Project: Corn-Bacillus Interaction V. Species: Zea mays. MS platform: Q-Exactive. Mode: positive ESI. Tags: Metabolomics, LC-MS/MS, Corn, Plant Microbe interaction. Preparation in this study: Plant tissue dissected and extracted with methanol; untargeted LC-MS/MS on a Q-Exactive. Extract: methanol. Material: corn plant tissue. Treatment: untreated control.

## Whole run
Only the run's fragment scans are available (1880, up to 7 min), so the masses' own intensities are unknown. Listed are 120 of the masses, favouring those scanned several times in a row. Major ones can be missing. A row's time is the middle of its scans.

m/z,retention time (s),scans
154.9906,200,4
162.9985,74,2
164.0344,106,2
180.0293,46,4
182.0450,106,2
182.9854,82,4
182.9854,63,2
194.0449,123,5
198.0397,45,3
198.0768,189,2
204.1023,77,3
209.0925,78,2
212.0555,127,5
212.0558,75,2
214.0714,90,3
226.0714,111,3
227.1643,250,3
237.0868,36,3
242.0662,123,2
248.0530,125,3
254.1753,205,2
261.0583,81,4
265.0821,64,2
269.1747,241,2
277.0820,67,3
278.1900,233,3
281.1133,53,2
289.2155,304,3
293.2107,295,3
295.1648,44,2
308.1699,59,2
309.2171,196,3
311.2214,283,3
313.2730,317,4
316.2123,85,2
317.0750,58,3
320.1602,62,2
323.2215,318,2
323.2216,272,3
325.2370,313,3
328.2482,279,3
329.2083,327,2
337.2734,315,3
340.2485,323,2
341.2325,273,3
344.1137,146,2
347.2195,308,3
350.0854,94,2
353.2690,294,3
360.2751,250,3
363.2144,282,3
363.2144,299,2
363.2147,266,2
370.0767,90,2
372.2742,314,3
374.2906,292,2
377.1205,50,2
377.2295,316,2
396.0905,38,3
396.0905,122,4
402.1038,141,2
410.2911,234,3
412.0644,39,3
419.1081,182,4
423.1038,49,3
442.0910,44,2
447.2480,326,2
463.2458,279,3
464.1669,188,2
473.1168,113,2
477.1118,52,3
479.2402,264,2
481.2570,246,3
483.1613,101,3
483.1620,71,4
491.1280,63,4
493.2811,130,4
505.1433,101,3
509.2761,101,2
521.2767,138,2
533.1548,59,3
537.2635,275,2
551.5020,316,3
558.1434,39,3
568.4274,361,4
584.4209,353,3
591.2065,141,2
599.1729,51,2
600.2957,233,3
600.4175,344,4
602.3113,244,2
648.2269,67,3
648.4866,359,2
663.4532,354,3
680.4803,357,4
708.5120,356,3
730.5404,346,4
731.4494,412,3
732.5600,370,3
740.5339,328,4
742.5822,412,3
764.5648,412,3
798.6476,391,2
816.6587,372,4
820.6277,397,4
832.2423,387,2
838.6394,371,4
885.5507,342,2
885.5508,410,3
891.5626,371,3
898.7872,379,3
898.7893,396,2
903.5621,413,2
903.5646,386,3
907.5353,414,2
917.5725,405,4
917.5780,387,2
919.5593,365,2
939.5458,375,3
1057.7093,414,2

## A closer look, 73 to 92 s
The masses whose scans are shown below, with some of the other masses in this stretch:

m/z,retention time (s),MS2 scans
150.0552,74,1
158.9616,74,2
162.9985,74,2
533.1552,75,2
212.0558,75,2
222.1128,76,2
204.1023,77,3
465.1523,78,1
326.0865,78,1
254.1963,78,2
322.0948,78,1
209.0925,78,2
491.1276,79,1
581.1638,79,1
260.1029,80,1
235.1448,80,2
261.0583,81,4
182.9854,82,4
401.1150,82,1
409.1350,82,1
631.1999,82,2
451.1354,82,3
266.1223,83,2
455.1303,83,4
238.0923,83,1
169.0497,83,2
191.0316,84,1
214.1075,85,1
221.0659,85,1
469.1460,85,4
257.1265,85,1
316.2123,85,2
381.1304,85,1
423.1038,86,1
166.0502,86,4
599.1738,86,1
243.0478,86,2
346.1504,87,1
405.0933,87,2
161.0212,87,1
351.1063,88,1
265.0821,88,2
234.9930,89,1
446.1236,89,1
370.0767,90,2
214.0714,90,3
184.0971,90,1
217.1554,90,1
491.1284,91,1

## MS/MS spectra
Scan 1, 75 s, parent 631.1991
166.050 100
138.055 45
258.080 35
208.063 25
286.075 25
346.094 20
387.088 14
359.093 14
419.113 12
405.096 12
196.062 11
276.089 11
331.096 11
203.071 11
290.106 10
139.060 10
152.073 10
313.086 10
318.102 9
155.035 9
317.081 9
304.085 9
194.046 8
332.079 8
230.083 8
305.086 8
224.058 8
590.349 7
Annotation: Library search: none. No formula scored well.

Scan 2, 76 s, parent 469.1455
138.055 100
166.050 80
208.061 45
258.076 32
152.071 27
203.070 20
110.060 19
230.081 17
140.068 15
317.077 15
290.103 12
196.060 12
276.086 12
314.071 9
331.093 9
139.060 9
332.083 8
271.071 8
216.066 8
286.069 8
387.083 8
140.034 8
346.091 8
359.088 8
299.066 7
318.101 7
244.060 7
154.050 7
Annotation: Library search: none. Tentative formulas, best first: C20H25N2O11+, score 0.29. By mass alone: 140.034 C6H6NO3+.

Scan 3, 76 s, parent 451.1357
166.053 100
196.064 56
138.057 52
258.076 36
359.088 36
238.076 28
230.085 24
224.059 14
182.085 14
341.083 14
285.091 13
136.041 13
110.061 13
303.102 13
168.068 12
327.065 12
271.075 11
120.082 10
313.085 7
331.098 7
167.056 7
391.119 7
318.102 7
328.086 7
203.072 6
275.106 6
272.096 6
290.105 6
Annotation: Best ion formula, uncertain: C20H23N2O10+.
Peak assignments:
166.053 C11H6N2+•
168.068 C11H8N2+•
182.085 C12H10N2+•
196.064 C12H8N2O+•
224.059 C13H8N2O2+•
230.085 C16H10N2+•
258.076 C14H12NO4+
271.075 C19H11O2+
275.106 C19H15O2+
359.088 C17H15N2O7+ (loss of C3H8O3)

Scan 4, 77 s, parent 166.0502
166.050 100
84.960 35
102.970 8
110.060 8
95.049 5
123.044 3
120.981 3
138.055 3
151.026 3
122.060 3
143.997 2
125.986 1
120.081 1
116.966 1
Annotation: Ion formula C8H8NO3+; adduct and structure open. Possibly formed in the source.

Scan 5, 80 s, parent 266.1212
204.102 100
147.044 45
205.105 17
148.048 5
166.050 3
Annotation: Ion C14H20NO2S+, likely [M]+ of C14H20NO2S; structure open.
Chance of each structure for C14H20NO2S [M]+:
C[S+](C)CCCNC(=O)C=Cc1ccc(O)cc1 (in silico) (0.24)
something else (0.76)
Peak assignments:
147.044 C9H7O2+
204.102 C12H14NO2+ (loss of C2H6S)

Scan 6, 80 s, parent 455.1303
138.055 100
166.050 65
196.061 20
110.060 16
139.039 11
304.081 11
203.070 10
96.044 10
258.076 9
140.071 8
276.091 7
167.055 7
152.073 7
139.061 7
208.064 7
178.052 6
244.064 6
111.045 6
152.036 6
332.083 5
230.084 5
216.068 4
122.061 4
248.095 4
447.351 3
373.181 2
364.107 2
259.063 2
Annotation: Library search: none. No formula scored well. By mass alone: 139.039 C7H7O3+, 111.045 C6H7O2+.

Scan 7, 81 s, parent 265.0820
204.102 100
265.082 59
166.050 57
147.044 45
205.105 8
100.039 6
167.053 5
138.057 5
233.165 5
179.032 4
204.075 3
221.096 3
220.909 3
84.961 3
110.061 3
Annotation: Ion C12H13N2O5+, likely [M+H]+ of C12H12N2O5; structure open. This scan alone may not settle the call.
Peak assignments:
100.039 C4H6NO2+
147.044 C9H7O2+
166.050 C8H8NO3+ (loss of C4H5NO2)
265.082 precursor

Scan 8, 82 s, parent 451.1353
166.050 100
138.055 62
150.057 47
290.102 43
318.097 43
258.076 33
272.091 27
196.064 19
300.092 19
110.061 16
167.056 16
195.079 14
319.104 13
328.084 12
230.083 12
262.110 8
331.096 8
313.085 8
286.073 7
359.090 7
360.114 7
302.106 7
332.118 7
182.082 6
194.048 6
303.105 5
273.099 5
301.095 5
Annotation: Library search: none. No formula scored well. By mass alone: 110.061 C6H8NO+.

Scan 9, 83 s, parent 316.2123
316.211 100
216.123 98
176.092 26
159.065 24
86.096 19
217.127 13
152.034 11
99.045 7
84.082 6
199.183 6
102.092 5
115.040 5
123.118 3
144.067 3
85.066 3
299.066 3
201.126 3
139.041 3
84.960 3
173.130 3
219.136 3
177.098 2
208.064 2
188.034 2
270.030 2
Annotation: Tentatively COC(=O)CCC(=O)OCCN1C(C)(C)CC(O)CC1(C)C (C16H29NO5, [M+H]+).
Chance of each structure for C16H29NO5 [M+H]+:
COC(=O)CCC(=O)OCCN1C(C)(C)CC(O)CC1(C)C (0.62)
C=C(CC(=O)OC)OOCCN1C(C)(C)CC(O)CC1(C)C (0.06)
COC(=O)CCC(=O)OCCN1C(C)(C)CCC(O)C1(C)C (0.03)
something else (0.29)
Peak assignments:
84.082 C5H10N+
86.096 C5H12N+
99.045 C5H7O2+
102.092 C5H12NO+
152.034 C7H6NO3+
159.065 C7H11O4+
176.092 C7H14NO4+
216.123 C10H18NO4+
316.211 precursor

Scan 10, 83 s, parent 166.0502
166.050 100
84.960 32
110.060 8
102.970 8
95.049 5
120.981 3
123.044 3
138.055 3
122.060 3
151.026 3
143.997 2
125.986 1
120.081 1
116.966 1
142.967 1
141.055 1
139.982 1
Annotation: Reads as calcium adduct ion (CaC2H12N3O3+).

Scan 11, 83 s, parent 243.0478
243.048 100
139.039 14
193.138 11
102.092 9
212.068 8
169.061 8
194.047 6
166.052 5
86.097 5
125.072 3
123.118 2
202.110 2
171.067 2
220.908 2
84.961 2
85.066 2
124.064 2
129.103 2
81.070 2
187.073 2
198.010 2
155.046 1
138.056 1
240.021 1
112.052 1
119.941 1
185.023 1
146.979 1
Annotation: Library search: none. No formula scored well. By mass alone: 85.066 C5H9O+.

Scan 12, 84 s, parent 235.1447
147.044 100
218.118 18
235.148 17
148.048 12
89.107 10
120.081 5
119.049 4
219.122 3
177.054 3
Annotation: Formula C13H18N2O2, ion [M+H]+. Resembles Coumaroyl putrescin (NCCCCNC(=O)C=Cc1ccc(O)cc1) but not peak for peak; possibly an isomer.
Peak assignments:
89.107 C4H13N2+
119.049 C8H7O+
147.044 C9H7O2+ (loss of C4H12N2)
218.118 C13H16NO2+ (loss of NH3)

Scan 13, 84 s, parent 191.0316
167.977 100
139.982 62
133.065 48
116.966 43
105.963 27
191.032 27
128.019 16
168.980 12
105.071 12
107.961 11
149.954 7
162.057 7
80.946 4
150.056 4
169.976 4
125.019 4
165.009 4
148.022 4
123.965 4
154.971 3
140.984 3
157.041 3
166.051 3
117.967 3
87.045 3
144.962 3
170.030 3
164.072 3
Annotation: Ion formula C8H8NaO4+; adduct and structure open. This ion alone may not settle the call. Some main peaks are unassigned, so the spectrum may be mixed.

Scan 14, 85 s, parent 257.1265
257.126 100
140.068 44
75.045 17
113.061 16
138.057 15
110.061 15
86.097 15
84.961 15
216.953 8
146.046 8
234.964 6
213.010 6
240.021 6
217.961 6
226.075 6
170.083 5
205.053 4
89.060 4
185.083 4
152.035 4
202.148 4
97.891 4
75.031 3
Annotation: Appears at about the same time as scan 12, and together they fit one molecule, C13H18N2O2, as [M+H]+ there and [M+Na]+ here. So this ion is probably C13H18N2NaO2+.

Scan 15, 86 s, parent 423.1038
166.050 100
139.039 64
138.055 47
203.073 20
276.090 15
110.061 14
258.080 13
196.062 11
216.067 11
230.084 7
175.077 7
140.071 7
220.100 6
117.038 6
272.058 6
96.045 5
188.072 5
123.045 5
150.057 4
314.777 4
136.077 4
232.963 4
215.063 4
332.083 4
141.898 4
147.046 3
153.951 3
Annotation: Tentatively DIMBOA, COc1ccc2c(c1)OC(O)C(=O)N2O (C9H9NO5, [2M+H]+). This ion alone may not settle the call.
Peak assignments:
96.045 C5H6NO+
138.055 C7H8NO2+
139.039 C7H7O3+
140.071 C7H10NO2+
166.050 C8H8NO3+
196.062 C12H8N2O+•
203.073 C15H9N+•
216.067 C15H8N2+•
258.080 C17H10N2O+•
276.090 C17H12N2O2+•

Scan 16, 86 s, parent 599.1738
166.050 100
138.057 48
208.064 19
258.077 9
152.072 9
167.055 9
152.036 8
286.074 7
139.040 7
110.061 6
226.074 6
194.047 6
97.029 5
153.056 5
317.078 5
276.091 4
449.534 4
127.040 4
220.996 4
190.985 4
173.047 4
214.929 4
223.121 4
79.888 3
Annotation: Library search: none. No formula scored well. By mass alone: 110.061 C6H8NO+, 97.029 C5H5O2+.

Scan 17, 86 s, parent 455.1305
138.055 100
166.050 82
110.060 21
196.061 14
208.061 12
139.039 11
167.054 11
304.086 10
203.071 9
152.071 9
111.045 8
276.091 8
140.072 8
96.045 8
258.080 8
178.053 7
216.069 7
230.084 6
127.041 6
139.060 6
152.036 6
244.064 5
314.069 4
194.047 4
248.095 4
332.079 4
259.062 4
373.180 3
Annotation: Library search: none. No formula scored well. By mass alone: 152.071 C8H10NO2+, 96.045 C5H6NO+.

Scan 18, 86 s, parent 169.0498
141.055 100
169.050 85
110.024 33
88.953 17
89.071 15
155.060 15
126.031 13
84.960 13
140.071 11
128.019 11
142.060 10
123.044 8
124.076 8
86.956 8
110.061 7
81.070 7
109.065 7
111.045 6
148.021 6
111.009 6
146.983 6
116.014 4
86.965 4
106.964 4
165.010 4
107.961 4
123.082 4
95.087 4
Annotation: Ion C8H9O4+, likely [M+H]+ of C8H8O4; structure open.

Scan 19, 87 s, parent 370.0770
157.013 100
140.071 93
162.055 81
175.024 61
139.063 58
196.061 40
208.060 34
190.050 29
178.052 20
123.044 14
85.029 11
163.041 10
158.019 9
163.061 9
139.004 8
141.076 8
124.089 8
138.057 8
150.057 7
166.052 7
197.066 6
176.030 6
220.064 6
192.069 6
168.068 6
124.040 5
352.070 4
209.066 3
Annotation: Ion C15H16NO10+, likely [M+H]+ of C15H15NO10; structure open. This scan alone may not settle the call.
Peak assignments:
85.029 C4H5O2+
123.044 C7H7O2+
124.040 C6H6NO2+
139.063 C7H9NO2+•
140.071 C7H10NO2+
157.013 C6H5O5+
162.055 C9H8NO2+
175.024 C6H7O6+
190.050 C10H8NO3+
196.061 C9H10NO4+
208.060 C10H10NO4+

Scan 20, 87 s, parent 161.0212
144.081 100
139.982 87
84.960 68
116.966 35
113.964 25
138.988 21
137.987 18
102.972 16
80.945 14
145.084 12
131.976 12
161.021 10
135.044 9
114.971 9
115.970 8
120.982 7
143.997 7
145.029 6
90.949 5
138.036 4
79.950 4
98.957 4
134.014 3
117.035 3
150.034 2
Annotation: Likely inorganic or metal-containing ion.

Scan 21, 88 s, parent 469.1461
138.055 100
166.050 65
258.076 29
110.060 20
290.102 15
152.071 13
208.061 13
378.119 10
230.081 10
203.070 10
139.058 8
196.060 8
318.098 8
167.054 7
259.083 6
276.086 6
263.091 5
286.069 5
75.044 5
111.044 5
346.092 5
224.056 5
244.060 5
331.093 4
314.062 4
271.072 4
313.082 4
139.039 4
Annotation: Likely metal adduct ion.

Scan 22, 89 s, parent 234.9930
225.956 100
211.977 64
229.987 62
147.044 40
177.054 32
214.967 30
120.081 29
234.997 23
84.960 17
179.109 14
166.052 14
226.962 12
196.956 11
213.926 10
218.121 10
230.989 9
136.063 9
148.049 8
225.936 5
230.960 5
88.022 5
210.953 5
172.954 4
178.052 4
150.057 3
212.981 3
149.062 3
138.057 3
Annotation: Likely inorganic or metal-containing ion.

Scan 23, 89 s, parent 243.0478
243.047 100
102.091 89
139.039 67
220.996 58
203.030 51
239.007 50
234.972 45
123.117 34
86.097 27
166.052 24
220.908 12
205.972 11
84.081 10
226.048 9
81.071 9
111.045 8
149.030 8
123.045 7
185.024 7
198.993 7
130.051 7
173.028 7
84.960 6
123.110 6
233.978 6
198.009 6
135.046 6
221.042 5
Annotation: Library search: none. No formula scored well.

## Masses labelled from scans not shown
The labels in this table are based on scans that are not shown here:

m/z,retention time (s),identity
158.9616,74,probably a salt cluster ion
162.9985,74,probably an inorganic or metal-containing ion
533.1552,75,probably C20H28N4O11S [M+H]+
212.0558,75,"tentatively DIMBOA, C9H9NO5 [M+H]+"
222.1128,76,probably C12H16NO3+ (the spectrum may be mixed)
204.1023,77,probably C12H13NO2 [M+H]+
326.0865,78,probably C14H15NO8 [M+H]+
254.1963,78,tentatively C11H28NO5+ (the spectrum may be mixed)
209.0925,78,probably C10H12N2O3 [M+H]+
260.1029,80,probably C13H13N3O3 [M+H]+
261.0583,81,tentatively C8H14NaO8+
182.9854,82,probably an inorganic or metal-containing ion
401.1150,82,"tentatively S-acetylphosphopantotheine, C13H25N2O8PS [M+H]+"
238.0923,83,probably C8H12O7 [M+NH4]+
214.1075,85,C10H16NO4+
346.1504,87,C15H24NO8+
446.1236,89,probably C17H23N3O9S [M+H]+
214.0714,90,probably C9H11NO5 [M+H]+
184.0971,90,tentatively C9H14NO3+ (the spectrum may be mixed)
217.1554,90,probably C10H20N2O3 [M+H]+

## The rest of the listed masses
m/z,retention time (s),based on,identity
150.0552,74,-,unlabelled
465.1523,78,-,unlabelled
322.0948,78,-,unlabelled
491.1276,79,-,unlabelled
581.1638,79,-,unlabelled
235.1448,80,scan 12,"tentatively Coumaroyl putrescin or an isomer, C13H18N2O2 [M+H]+"
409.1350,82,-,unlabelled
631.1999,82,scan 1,unlabelled
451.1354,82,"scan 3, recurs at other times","tentatively C20H23N2O10+ (perhaps background, or a peak's tail)"
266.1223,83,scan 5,probably C14H20NO2S [M]+
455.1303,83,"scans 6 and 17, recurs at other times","unlabelled (perhaps background, or a peak's tail)"
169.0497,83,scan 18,probably C8H8O4 [M+H]+
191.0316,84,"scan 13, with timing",probably [M+Na]+ of the molecule that gives 169.0497 (C8H8O4)
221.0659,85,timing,probably [M+H]+ of the molecule that gives 238.0923 (C8H12O7)
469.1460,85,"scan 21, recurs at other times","probably a metal adduct ion (perhaps background, or a peak's tail)"
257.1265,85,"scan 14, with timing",probably [M+Na]+ of the molecule that gives 235.1448 (tentatively Coumaroyl putrescin or an isomer)
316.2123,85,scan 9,"tentatively COC(=O)CCC(=O)OCCN1C(C)(C)CC(O)CC1(C)C, C16H29NO5 [M+H]+, usually a lab contaminant"
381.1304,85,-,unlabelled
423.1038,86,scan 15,"tentatively DIMBOA, C9H9NO5 [2M+H]+"
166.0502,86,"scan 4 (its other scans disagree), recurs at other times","probably C8H8NO3+ (perhaps background, or a peak's tail)"
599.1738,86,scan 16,unlabelled
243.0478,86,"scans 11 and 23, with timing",probably [M+Na]+ of the molecule that gives 238.0923 (C8H12O7)
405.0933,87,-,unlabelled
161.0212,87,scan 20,probably an inorganic or metal-containing ion
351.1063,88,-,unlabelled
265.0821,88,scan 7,probably C12H12N2O5 [M+H]+
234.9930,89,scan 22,probably an inorganic or metal-containing ion
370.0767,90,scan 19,probably C15H15NO10 [M+H]+
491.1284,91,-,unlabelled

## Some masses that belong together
- At 80 s, 2 masses probably come from one molecule, tentatively Coumaroyl putrescin or an isomer (C13H18N2O2): 235.1448 [M+H]+ and 257.1265 [M+Na]+.
- At 83 s, 3 masses probably come from one molecule, C8H12O7: 238.0923 [M+NH4]+, 221.0659 [M+H]+ and 243.0478 [M+Na]+.
- At 83 s, 2 masses probably come from one molecule, C8H8O4: 169.0497 [M+H]+ and 191.0316 [M+Na]+.